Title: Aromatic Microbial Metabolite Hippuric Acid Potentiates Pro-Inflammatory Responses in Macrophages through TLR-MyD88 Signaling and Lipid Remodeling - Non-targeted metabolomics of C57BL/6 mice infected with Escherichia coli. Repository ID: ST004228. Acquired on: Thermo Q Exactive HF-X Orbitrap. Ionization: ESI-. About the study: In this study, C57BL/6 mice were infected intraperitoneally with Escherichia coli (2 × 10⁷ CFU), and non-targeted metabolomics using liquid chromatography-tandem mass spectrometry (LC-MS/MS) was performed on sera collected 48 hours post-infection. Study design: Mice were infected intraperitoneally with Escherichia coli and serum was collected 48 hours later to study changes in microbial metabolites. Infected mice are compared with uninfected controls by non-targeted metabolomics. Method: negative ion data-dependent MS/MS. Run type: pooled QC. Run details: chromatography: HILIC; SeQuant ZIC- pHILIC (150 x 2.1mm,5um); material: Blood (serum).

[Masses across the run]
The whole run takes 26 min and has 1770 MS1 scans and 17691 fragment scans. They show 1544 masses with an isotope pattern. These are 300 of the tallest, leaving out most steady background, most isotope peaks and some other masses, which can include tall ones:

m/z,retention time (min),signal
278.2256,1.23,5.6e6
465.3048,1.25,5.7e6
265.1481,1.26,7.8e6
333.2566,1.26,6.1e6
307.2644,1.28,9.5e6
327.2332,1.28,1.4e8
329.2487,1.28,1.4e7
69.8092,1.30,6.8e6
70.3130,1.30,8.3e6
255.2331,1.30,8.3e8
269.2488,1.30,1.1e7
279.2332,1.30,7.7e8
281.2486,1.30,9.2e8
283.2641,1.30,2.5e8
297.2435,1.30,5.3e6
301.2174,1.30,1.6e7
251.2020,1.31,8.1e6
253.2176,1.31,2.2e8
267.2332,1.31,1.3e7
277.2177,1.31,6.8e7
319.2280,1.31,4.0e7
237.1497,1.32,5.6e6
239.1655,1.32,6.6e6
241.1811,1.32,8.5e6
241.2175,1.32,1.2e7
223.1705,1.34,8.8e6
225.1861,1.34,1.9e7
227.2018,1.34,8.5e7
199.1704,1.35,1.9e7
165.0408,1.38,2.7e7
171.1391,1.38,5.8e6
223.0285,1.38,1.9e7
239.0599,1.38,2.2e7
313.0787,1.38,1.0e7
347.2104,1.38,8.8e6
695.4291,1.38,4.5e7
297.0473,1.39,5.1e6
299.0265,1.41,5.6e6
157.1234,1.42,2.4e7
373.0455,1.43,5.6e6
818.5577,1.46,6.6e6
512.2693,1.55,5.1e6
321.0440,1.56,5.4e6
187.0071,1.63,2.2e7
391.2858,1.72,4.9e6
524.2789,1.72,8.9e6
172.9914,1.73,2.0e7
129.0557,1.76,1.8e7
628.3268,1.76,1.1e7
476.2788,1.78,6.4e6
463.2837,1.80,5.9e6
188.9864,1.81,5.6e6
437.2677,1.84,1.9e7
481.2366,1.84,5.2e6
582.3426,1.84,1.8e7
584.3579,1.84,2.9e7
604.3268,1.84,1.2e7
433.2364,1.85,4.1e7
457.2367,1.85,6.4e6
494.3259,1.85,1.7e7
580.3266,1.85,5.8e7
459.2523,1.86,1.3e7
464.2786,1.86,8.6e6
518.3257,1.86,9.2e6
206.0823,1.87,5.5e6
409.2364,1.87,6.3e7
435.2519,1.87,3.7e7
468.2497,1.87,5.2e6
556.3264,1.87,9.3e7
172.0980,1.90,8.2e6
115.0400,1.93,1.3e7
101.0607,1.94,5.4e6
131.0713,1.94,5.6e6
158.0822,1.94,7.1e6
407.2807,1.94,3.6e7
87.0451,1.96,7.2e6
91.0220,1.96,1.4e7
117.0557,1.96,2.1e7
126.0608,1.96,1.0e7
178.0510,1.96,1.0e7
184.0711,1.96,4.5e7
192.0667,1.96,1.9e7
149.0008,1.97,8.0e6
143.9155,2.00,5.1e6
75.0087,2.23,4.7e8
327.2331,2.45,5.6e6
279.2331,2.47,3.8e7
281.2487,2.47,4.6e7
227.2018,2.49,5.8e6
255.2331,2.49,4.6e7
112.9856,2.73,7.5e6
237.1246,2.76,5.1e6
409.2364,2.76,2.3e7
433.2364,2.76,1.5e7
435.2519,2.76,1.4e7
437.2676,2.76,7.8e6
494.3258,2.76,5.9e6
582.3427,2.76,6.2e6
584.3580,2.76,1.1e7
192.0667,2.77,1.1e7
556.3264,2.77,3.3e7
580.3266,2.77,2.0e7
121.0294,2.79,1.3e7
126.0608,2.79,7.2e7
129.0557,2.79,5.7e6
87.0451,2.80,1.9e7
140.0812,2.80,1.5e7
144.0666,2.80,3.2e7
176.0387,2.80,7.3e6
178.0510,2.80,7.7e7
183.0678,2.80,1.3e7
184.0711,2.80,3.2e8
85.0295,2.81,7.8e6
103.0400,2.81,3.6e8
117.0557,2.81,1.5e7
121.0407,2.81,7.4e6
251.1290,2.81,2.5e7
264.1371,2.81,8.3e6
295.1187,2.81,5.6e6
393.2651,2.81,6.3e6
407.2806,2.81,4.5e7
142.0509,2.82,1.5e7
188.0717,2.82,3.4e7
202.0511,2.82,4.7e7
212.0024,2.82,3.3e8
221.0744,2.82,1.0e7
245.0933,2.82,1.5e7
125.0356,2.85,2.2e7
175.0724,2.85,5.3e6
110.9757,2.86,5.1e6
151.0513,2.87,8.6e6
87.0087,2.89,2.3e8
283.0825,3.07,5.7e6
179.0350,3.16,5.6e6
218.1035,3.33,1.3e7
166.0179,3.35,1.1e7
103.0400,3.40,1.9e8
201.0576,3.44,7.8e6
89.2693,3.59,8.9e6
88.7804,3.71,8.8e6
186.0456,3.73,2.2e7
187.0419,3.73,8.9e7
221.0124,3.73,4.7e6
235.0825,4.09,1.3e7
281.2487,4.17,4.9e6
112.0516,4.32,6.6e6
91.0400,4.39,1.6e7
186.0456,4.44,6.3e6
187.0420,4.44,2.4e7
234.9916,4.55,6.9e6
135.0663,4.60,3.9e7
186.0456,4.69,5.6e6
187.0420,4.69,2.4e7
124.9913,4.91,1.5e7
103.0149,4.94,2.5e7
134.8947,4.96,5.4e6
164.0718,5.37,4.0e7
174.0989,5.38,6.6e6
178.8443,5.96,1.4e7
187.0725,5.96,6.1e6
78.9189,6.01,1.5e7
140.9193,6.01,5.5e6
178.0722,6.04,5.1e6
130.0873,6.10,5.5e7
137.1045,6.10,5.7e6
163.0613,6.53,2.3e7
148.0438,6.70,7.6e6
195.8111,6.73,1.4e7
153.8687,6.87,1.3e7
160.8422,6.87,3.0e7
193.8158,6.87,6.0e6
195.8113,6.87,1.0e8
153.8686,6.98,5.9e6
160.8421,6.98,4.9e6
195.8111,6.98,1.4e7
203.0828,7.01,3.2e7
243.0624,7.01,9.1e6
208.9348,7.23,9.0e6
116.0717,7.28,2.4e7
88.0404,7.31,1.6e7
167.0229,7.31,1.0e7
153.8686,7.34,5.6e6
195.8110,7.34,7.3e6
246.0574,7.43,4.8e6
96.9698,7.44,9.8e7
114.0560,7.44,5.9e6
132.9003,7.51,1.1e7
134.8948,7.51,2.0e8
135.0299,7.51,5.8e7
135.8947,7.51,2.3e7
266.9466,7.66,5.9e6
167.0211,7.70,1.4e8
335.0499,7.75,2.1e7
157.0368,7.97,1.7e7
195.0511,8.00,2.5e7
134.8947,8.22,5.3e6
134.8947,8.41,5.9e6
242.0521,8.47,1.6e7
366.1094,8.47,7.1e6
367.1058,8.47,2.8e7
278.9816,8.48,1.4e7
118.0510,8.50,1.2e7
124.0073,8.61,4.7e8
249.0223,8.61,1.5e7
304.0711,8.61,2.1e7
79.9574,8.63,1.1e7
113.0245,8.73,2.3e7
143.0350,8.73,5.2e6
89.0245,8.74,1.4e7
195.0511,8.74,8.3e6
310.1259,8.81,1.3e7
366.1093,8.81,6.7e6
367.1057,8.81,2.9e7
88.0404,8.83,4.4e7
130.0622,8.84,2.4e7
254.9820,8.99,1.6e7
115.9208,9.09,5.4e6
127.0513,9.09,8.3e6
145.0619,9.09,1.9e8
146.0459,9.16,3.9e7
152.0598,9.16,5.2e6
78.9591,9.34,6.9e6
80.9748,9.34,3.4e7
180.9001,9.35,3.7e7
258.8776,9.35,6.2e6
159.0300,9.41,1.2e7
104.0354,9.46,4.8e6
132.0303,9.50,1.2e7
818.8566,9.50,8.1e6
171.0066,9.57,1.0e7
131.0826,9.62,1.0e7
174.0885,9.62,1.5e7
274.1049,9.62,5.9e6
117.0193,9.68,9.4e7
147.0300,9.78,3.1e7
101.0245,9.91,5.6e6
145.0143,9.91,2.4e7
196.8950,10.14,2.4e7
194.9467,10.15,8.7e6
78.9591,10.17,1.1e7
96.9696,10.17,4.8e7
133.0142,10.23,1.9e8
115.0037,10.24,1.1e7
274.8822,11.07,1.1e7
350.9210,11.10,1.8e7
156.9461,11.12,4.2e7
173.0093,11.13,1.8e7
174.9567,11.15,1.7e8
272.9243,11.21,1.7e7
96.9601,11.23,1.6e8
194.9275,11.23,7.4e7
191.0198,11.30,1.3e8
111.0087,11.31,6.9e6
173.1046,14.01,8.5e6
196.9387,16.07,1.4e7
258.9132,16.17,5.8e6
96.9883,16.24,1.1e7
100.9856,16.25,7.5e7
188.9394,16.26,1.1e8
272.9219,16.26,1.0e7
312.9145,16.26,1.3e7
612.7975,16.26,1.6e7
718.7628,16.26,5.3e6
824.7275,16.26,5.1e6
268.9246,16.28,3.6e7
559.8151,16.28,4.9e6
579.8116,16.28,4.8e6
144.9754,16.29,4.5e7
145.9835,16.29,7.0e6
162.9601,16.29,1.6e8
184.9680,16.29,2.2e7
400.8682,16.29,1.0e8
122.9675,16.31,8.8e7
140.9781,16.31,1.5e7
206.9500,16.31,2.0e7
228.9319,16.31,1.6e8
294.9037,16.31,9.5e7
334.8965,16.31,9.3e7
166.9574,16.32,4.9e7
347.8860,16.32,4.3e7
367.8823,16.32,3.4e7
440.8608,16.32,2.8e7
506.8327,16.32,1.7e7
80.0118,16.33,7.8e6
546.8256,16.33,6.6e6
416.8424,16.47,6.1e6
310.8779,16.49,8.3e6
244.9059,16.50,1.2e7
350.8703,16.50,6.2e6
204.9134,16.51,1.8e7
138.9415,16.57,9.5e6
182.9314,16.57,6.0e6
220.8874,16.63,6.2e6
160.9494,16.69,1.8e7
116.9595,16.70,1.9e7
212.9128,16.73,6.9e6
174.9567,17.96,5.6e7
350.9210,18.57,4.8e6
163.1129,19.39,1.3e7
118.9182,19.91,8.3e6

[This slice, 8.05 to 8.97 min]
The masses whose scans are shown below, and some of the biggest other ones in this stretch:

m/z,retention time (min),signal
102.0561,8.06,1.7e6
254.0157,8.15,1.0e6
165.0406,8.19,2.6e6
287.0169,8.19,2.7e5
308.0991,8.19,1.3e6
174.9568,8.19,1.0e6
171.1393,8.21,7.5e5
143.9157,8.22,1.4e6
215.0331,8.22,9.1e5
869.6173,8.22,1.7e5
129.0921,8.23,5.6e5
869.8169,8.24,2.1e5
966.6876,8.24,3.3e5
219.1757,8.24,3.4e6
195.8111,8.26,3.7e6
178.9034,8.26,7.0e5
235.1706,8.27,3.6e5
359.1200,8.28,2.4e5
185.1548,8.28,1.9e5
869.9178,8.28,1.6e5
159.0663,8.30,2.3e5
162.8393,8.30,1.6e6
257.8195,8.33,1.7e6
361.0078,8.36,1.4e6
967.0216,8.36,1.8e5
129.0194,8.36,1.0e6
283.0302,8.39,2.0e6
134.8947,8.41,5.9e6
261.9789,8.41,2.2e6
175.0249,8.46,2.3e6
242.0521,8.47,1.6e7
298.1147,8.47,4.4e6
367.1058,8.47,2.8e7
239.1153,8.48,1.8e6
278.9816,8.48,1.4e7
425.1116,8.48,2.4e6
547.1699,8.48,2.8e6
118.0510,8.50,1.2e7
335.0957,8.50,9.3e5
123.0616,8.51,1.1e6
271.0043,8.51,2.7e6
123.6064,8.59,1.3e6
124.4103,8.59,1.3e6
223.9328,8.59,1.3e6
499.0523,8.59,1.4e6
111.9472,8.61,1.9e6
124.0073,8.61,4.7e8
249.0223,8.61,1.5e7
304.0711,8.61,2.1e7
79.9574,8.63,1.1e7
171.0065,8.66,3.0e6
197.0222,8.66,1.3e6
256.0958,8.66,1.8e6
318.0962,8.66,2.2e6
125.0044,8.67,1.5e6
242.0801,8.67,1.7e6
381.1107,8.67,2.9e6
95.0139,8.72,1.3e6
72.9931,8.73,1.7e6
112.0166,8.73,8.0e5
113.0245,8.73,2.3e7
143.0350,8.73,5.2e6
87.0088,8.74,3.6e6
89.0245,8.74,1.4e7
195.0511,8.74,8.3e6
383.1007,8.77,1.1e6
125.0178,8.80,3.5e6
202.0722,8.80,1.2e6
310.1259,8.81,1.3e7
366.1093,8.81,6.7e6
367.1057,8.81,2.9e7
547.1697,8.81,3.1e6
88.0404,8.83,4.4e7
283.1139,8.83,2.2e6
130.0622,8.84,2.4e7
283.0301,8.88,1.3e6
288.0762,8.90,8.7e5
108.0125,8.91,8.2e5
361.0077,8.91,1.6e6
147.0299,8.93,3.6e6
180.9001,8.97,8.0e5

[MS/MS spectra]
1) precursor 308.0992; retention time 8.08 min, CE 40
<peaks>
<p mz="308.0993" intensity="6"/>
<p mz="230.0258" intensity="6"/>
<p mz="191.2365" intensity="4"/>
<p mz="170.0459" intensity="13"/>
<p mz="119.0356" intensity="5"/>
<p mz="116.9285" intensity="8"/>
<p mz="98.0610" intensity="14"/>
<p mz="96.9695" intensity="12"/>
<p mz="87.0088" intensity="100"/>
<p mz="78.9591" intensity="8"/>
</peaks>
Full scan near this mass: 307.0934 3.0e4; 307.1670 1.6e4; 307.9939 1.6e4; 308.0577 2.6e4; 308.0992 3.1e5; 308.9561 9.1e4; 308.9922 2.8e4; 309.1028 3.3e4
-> Likely N-acetylneuraminate, CC(=O)NC1C(O)CC(O)(C(=O)O)OC1C(O)C(O)CO (C11H19NO9, [M-H]-). Confidence 0.78. Class: Organooxygen compounds.
Fragment ions: 308.0993 C11H18NO9- precursor; 170.0459 C7H8NO4-; 119.0356 C4H7O4-; 98.0610 C5H8NO-; 87.0088 C3H3O3-
Possible structures for C11H19NO9 [M-H]- (probability): 0.78 N-acetylneuraminate, CC(=O)NC1C(O)CC(O)(C(=O)O)OC1C(O)C(O)CO; 0.08 Aceneuramic acid, CC(=O)NC(C(O)CC(=O)C(=O)O)C(O)C(O)C(O)CO; 0.14 something else

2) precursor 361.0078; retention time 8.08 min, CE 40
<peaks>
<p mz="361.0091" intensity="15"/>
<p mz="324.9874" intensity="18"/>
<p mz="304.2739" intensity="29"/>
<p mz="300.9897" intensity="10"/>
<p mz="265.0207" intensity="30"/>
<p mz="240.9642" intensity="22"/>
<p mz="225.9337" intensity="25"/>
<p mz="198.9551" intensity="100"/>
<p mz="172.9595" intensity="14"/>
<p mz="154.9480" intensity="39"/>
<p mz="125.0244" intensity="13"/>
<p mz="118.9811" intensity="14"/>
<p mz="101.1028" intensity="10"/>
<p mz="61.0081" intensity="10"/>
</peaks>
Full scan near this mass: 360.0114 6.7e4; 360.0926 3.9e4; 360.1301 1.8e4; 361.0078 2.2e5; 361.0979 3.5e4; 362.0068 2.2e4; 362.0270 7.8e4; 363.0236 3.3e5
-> Reads as inorganic or metal-containing ion. Confidence 0.80.

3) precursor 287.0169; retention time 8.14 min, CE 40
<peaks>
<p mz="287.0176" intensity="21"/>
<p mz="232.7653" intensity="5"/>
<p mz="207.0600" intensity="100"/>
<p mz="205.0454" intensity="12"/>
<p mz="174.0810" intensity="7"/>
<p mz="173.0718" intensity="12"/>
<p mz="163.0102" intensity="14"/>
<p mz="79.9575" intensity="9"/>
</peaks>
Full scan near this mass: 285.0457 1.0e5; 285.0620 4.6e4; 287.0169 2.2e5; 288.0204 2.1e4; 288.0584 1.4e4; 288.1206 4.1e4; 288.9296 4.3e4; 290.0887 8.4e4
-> Neutral losses: SO3 to 207.0600. Tentative formulas, best first: C10H11N2O4S2- 0.83. The first would be C10H12N2O4S2 as [M-H]-. Under C10H11N2O4S2-: fragments: 207.0600 C10H11N2OS-, 173.0718 C10H9N2O-. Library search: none.

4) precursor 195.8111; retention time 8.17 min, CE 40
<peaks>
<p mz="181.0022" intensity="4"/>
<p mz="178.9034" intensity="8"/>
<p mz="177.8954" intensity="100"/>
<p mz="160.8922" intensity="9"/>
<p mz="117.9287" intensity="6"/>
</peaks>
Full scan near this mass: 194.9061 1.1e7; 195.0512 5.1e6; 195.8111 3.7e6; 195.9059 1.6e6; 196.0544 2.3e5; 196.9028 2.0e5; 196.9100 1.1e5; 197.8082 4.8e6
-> Reads as inorganic or metal-containing ion. Confidence 0.80.

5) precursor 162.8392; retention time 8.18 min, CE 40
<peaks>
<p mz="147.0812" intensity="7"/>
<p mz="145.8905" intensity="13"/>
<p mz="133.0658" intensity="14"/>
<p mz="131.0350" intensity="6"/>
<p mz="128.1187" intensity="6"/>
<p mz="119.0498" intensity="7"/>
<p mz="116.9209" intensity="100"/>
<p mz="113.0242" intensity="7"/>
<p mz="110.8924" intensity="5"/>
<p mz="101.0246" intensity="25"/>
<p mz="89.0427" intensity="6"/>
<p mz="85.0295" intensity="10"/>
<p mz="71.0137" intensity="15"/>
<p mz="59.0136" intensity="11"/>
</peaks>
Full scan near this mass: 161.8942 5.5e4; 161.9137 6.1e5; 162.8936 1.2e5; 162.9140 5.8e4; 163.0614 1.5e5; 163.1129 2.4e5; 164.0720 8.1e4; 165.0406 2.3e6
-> Formula: undetermined. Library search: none.

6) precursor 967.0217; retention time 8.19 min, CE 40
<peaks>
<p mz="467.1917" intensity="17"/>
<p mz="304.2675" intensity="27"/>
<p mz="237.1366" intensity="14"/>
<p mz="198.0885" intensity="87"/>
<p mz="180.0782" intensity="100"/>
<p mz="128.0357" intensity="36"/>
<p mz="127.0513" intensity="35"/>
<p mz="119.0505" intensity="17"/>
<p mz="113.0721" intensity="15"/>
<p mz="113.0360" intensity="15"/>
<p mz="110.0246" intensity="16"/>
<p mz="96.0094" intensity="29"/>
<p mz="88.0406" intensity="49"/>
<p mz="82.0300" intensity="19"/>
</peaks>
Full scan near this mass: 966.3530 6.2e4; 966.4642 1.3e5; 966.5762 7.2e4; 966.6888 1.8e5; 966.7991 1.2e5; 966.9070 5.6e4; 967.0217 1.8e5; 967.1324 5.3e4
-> Formula: undetermined. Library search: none. The spectrum may be mixed.

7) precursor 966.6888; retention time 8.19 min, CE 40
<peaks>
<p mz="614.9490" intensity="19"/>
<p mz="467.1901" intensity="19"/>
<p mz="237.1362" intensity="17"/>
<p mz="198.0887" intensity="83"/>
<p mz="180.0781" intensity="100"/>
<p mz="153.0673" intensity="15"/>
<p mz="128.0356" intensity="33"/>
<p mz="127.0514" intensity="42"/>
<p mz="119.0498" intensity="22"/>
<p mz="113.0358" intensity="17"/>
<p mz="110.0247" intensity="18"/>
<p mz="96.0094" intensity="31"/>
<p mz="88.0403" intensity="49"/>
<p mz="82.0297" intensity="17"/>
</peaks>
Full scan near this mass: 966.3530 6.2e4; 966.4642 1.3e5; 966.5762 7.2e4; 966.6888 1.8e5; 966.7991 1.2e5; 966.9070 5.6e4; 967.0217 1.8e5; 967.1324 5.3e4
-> Formula: undetermined. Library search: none. The spectrum may be mixed.

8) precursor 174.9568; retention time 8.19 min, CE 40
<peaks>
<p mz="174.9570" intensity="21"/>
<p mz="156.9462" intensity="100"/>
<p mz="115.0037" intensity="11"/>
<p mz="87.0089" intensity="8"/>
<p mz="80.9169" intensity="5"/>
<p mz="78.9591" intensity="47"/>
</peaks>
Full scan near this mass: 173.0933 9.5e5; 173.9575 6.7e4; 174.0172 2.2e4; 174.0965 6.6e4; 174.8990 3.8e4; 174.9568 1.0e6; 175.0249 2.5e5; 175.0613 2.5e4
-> Likely Medronic acid, O=P(O)(O)CP(=O)(O)O (CH6O6P2, [M-H]-). Confidence 0.78.
Fragment ions: 174.9570 CH5O6P2- precursor; 156.9462 CH3O5P2-; 78.9591 O3P- metaphosphate
Possible structures for CH6O6P2 [M-H]- (probability): 0.78 Medronic acid, O=P(O)(O)CP(=O)(O)O; 0.05 [hydroxy(hydroxymethyl)phosphoryl]phosphonic acid, O=P(O)(O)P(=O)(O)CO; 0.17 something else

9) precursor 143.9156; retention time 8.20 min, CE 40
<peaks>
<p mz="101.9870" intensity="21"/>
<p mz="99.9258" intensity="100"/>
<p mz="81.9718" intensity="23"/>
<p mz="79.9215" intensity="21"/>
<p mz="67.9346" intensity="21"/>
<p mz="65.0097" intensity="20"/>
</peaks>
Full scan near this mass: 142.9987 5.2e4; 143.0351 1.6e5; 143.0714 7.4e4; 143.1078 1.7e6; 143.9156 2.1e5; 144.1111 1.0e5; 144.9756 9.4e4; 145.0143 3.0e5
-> Reads as inorganic or metal-containing ion. Confidence 0.65.

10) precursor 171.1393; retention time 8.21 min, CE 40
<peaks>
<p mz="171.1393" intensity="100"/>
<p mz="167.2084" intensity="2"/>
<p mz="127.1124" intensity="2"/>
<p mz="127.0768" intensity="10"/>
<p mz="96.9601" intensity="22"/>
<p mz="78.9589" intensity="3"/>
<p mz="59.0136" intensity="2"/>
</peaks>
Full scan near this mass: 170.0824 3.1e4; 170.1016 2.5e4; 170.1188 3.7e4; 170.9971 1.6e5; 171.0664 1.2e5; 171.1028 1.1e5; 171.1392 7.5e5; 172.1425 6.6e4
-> Ion C10H19O2-, likely [M-H]- of C10H20O2; structure open.

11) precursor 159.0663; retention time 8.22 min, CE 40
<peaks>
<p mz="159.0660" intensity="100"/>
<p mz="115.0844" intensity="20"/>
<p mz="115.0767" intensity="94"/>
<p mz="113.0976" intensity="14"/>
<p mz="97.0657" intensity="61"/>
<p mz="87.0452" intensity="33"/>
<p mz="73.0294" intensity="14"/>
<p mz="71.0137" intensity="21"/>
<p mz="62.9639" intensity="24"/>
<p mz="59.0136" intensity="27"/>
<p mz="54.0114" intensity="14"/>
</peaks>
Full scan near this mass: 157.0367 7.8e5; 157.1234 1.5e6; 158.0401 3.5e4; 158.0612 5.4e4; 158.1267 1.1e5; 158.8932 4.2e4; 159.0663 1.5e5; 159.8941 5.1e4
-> Ion formula C7H11O4-; adduct and structure open. Confidence 1.00.
Fragment ions: 159.0660 C7H11O4- precursor; 115.0767 C6H11O2-; 97.0657 C6H9O-; 87.0452 C4H7O2-; 73.0294 C3H5O2-; 71.0137 C3H3O2-; 59.0136 C2H3O2-

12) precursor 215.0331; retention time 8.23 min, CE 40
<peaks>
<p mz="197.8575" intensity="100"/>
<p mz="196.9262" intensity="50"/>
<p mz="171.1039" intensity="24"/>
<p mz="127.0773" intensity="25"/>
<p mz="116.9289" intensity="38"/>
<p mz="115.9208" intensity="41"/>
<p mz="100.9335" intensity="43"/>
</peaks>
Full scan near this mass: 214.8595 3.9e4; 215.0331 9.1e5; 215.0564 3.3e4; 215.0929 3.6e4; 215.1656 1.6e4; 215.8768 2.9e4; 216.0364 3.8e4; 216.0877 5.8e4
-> Reads as inorganic or metal-containing ion. Confidence 0.80.

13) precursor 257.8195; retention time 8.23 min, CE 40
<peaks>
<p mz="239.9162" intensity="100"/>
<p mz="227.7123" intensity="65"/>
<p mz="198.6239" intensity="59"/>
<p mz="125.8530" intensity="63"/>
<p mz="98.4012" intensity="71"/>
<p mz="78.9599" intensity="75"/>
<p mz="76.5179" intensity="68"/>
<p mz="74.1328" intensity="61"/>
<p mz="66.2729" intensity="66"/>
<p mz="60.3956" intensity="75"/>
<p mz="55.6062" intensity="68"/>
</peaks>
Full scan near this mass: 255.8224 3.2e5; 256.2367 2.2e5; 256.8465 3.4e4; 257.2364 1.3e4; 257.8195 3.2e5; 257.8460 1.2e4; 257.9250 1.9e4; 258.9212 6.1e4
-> Reads as inorganic or metal-containing ion. This scan alone may not settle the call. Confidence 0.78.

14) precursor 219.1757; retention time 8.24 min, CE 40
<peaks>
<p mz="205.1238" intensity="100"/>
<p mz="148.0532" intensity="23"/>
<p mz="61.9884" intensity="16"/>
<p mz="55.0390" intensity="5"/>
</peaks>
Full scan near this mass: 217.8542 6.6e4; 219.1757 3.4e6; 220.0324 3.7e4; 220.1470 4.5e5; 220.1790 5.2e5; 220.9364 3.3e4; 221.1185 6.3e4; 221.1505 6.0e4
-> Ion formula probably C15H23O-. Much of the strong signal is not assigned to this ion.

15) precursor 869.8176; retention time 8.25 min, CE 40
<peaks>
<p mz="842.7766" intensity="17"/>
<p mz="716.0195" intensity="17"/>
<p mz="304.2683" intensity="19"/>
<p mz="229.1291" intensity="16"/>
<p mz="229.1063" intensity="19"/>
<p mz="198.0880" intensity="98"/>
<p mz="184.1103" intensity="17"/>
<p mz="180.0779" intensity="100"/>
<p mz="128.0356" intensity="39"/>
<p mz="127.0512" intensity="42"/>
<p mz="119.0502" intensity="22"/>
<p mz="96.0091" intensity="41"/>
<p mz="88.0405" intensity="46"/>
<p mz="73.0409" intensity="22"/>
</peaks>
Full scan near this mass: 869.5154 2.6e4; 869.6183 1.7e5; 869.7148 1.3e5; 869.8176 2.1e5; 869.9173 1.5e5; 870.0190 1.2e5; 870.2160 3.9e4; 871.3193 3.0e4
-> Formula: undetermined. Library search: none. The spectrum may be mixed.

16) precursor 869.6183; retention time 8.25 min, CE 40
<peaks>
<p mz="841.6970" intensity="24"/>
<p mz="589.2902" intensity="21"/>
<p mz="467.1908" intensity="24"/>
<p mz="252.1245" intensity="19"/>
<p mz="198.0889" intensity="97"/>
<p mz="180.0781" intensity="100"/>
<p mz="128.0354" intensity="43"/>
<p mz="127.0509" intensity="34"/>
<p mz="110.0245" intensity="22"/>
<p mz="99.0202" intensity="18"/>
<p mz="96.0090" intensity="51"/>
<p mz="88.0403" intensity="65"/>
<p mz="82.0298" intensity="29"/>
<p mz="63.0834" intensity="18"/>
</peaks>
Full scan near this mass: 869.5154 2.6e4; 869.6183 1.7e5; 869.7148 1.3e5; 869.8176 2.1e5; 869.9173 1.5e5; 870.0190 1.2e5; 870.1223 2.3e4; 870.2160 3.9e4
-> Formula: undetermined. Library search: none. The spectrum may be mixed.

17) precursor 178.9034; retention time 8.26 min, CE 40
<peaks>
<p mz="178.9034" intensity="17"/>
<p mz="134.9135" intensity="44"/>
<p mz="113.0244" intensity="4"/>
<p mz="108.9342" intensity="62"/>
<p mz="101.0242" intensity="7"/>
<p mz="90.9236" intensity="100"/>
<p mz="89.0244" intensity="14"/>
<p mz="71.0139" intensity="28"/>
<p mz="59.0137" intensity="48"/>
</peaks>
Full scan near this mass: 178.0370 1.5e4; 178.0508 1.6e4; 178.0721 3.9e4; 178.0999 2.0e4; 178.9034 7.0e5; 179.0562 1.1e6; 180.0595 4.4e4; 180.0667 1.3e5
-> Reads as inorganic or metal-containing ion. Confidence 0.80. The spectrum may be mixed.

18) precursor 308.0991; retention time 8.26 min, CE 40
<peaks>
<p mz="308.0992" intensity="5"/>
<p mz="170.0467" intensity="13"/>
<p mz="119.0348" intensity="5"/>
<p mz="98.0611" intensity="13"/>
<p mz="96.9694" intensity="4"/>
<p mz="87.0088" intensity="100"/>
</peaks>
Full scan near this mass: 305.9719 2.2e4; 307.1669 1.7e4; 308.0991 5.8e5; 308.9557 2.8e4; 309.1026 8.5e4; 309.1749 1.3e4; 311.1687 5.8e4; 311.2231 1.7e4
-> [M-H]-, C11H19NO9, C(O)(C(O)CO)C1OC(O)(C(=O)O)CC(O)C1NC(C)=O, N-acetylneuraminate [level 2] Alternative with the same formula: Aceneuramic acid (CC(=O)NC(C(O)CC(=O)C(=O)O)C(O)C(O)C(O)CO).
Fragment ions: 308.0992 C11H18NO9- precursor; 170.0467 C7H8NO4-; 119.0348 C4H7O4-; 98.0611 C5H8NO-; 87.0088 C3H3O3-

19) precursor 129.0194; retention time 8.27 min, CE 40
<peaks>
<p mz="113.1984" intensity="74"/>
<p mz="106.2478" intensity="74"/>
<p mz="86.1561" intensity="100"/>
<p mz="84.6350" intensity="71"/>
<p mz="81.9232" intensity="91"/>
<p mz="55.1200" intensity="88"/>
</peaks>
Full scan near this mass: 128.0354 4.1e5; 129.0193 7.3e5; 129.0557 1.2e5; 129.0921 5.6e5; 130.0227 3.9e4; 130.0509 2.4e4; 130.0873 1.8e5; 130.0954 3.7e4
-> Ion formula C5H5O4-; adduct and structure open. This ion alone may not settle the call. Much of the strong signal is not assigned to this ion. The spectrum may be mixed.

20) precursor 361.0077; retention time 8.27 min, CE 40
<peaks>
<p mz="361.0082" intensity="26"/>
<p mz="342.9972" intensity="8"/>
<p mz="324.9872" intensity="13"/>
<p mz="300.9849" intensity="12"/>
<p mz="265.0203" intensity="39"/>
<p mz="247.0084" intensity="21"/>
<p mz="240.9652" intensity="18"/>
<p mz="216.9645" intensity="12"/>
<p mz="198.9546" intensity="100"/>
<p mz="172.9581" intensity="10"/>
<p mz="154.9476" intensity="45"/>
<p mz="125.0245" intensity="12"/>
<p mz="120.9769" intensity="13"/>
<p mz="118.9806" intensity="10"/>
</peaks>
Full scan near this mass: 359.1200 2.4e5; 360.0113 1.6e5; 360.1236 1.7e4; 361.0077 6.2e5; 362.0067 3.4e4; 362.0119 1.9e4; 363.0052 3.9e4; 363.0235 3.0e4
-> Reads as inorganic or metal-containing ion. Confidence 0.80.

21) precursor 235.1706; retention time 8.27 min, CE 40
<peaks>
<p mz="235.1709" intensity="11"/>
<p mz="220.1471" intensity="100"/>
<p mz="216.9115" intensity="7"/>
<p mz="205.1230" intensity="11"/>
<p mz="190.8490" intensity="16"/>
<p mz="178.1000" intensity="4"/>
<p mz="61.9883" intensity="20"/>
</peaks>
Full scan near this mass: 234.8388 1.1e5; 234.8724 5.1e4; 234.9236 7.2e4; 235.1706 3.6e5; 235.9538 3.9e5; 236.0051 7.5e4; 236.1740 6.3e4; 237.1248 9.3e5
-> Tentative formulas, best first: C15H23O2- 0.85. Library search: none.

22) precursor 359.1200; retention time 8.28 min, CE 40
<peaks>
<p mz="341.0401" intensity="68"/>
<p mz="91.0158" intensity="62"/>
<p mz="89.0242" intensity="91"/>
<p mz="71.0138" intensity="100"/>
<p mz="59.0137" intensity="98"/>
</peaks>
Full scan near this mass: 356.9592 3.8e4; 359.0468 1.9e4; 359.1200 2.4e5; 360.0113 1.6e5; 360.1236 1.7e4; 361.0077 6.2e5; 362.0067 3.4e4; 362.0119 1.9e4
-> Ion formula probably C12H23O12-. Confidence 0.68.
Fragment ions: 89.0242 C3H5O3-; 71.0138 C3H3O2-; 59.0137 C2H3O2-
Possible structures for C11H22O10 [M+HCOO]- (probability): 0.40 OCC(O)C(O)C(O)COC1OC(CO)C(O)C(O)C1O; 0.04 4-O-(beta-Glucopyranosyl)-ribitol, OCC(O)C(O)C(CO)OC1OC(CO)C(O)C(O)C1O; 0.56 something else

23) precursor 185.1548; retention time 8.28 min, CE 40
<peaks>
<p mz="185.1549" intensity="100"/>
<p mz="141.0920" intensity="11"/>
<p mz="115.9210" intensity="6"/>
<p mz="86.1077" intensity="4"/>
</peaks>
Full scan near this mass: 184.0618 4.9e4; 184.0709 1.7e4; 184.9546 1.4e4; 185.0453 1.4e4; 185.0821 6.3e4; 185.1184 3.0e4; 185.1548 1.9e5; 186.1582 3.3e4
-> Ion C11H21O2-, likely [M-H]- of C11H22O2; structure open. Confidence 0.88.
Fragment ions: 185.1549 C11H21O2- precursor; 141.0920 C8H13O2-

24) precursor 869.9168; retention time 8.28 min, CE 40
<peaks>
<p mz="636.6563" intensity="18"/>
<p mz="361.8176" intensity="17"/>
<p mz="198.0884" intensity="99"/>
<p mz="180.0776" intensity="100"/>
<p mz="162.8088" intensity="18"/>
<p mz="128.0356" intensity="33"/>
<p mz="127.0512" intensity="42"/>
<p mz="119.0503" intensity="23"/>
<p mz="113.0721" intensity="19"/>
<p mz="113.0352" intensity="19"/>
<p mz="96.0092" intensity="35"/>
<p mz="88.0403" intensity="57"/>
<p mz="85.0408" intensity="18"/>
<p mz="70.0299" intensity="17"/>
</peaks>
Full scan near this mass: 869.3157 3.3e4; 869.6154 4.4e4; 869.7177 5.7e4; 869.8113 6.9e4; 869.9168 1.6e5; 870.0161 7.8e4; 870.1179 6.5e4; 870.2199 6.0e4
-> Formula: undetermined. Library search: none. The spectrum may be mixed.

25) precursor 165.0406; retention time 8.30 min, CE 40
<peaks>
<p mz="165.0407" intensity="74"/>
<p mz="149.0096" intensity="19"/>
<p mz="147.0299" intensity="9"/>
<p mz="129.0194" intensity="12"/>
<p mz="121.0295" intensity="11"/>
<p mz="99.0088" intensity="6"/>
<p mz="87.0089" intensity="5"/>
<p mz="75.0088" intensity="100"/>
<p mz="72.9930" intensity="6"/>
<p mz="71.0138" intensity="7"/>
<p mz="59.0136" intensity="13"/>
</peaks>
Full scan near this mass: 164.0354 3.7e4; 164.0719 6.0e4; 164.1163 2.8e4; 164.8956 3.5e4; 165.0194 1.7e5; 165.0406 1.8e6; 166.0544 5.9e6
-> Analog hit: Threonic acid | O=C(O)C(O)C(O)CO | [M-H]- | delta +30.0106 | +CH2O. Ion C5H9O6-, neutral C5H10O6. The scaffold is a hypothesis.
Fragment ions: 165.0407 C5H9O6- precursor; 147.0299 C5H7O5-; 129.0194 C5H5O4-; 99.0088 C4H3O3-; 87.0089 C3H3O3-; 75.0088 C2H3O3-; 72.9930 C2HO3-; 71.0138 C3H3O2-; 59.0136 C2H3O2-

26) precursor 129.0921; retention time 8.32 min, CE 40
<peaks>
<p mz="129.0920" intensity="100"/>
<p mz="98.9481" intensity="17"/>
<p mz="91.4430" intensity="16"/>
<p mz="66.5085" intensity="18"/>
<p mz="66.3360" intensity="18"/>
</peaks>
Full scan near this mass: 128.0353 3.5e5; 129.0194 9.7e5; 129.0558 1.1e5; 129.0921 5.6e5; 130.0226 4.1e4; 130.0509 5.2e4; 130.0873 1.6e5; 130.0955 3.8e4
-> Ion formula probably C7H13O2-. This scan alone may not settle the call. The spectrum may be mixed.

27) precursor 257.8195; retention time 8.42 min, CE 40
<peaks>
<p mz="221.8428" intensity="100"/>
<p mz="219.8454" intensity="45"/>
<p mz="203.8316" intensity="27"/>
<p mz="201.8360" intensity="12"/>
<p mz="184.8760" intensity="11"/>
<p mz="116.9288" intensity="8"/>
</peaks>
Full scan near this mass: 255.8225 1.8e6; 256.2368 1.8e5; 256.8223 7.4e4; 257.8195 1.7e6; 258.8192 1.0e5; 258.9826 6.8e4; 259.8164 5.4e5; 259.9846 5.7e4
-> Reads as inorganic or metal-containing ion. Confidence 0.80.

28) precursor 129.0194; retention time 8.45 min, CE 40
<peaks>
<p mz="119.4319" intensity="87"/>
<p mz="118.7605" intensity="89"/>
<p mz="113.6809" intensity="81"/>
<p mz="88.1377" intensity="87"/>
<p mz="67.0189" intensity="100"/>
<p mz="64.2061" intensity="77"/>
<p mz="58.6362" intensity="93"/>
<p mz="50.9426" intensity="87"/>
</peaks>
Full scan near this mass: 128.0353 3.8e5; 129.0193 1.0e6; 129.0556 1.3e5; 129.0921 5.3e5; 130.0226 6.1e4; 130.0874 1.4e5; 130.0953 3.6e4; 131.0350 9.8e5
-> Ion formula C5H5O4-; adduct and structure open. May be an in-source fragment. Much of the strong signal is not assigned to this ion.

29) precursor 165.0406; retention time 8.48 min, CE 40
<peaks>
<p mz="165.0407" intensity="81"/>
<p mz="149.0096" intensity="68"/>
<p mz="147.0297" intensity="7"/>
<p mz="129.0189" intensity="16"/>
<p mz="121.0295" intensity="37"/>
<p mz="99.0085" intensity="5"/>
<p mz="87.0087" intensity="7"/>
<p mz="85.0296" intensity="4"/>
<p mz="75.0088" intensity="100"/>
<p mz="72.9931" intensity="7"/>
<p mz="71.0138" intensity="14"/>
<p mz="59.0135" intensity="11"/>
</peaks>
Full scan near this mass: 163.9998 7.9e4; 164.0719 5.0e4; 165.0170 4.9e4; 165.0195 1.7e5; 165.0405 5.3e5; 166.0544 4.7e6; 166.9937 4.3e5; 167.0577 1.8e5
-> Ion formula C5H9O6-; adduct and structure open. Confidence 1.00. Class: Organooxygen compounds.
Fragment ions: 165.0407 C5H9O6- precursor; 149.0096 C4H5O6-; 147.0297 C5H7O5-; 129.0189 C5H5O4-; 99.0085 C4H3O3-; 87.0087 C3H3O3-; 85.0296 C4H5O2-; 75.0088 C2H3O3-; 72.9931 C2HO3-; 71.0138 C3H3O2-; 59.0135 C2H3O2-

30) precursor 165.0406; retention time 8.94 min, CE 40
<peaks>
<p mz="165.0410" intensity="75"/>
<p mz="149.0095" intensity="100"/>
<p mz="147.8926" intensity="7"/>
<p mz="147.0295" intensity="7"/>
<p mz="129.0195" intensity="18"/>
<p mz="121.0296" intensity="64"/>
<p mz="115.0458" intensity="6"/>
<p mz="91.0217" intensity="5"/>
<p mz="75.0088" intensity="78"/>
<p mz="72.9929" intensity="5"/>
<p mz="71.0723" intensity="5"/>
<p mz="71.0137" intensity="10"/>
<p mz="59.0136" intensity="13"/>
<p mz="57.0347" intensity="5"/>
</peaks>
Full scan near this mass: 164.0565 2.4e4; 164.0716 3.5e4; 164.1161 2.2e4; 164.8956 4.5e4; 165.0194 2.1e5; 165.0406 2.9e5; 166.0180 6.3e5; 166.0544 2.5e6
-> Ion formula C5H9O6-; adduct and structure open. Confidence 1.00. Class: Organooxygen compounds.
Fragment ions: 165.0410 C5H9O6- precursor; 149.0095 C4H5O6-; 147.0295 C5H7O5-; 129.0195 C5H5O4-; 75.0088 C2H3O3-; 72.9929 C2HO3-; 71.0137 C3H3O2-; 59.0136 C2H3O2-; 57.0347 C3H5O-

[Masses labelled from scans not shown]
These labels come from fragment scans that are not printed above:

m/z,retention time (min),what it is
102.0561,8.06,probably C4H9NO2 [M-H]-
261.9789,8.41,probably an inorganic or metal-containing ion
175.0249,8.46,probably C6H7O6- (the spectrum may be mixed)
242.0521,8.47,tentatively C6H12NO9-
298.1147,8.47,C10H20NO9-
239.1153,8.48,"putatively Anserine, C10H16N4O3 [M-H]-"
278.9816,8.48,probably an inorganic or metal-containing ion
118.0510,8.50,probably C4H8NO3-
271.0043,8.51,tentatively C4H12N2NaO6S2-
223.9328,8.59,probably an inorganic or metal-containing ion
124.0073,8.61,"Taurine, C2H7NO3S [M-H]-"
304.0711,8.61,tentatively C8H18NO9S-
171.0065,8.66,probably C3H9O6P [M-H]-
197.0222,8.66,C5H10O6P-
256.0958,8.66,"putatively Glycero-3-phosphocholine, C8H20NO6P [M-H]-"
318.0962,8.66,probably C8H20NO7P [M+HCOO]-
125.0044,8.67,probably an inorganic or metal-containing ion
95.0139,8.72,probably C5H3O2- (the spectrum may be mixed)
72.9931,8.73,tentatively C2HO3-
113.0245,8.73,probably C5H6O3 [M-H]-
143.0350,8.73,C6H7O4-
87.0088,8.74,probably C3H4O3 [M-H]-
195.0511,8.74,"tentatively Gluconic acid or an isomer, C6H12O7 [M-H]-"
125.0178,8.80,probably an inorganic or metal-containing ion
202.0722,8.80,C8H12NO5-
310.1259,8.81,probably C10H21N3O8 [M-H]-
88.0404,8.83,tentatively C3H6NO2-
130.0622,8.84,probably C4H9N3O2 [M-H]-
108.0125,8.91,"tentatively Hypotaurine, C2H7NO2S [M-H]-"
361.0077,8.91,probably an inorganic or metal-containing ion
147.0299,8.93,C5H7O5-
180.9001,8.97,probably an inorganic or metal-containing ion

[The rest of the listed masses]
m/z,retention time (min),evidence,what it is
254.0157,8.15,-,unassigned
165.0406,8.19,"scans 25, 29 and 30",probably C5H10O6 [M-H]-
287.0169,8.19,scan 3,unassigned
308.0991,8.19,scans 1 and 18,"likely N-acetylneuraminate, C11H19NO9 [M-H]-"
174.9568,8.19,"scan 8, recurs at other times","likely Medronic acid, CH6O6P2 [M-H]- (perhaps background, or a peak's tail)"
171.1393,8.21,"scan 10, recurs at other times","probably C10H20O2 [M-H]- (perhaps background, or a peak's tail)"
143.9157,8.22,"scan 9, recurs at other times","probably an inorganic or metal-containing ion (perhaps background, or a peak's tail)"
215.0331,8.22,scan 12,probably an inorganic or metal-containing ion
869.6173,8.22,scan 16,unassigned
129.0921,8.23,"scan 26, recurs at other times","tentatively C7H13O2- (the spectrum may be mixed) (perhaps background, or a peak's tail)"
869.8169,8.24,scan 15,unassigned
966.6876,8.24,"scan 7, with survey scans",probably an isotope peak of 966.3533
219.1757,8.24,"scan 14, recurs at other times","tentatively C15H23O- (the spectrum may be mixed) (perhaps background, or a peak's tail)"
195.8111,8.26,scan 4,probably an inorganic or metal-containing ion
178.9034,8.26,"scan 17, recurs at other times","probably an inorganic or metal-containing ion (perhaps background, or a peak's tail)"
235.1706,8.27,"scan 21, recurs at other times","unassigned (perhaps background, or a peak's tail)"
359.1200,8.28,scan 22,tentatively C12H23O12-
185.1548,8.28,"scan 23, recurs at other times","probably C11H22O2 [M-H]- (perhaps background, or a peak's tail)"
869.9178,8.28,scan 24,unassigned
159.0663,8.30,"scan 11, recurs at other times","C7H11O4- (perhaps background, or a peak's tail)"
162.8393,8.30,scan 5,unassigned
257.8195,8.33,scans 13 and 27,probably an inorganic or metal-containing ion
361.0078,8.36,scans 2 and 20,probably an inorganic or metal-containing ion
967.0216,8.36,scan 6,unassigned
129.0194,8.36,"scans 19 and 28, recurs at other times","probably C5H5O4- (the spectrum may be mixed) (perhaps background, or a peak's tail)"
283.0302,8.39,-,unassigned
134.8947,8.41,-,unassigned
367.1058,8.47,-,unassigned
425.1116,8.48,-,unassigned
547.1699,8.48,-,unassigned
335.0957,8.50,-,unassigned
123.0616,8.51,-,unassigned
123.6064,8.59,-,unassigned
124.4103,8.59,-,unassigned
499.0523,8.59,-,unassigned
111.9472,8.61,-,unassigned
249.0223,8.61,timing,probably [2M-H]- of the molecule that gives 124.0073 (Taurine)
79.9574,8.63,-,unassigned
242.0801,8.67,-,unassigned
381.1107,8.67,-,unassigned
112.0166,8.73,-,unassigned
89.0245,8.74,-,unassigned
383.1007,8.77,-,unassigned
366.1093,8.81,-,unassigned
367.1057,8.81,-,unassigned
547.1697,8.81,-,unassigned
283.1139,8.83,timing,probably [2M+Na-2H]- of the molecule that gives 130.0622 (C4H9N3O2)
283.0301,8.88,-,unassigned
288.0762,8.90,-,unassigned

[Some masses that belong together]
- At 8.61 min, 2 masses probably come from one molecule, Taurine (C2H7NO3S): 124.0073 [M-H]- and 249.0223 [2M-H]-.
- At 8.84 min, 2 masses probably come from one molecule, C4H9N3O2: 130.0622 [M-H]- and 283.1139 [2M+Na-2H]-.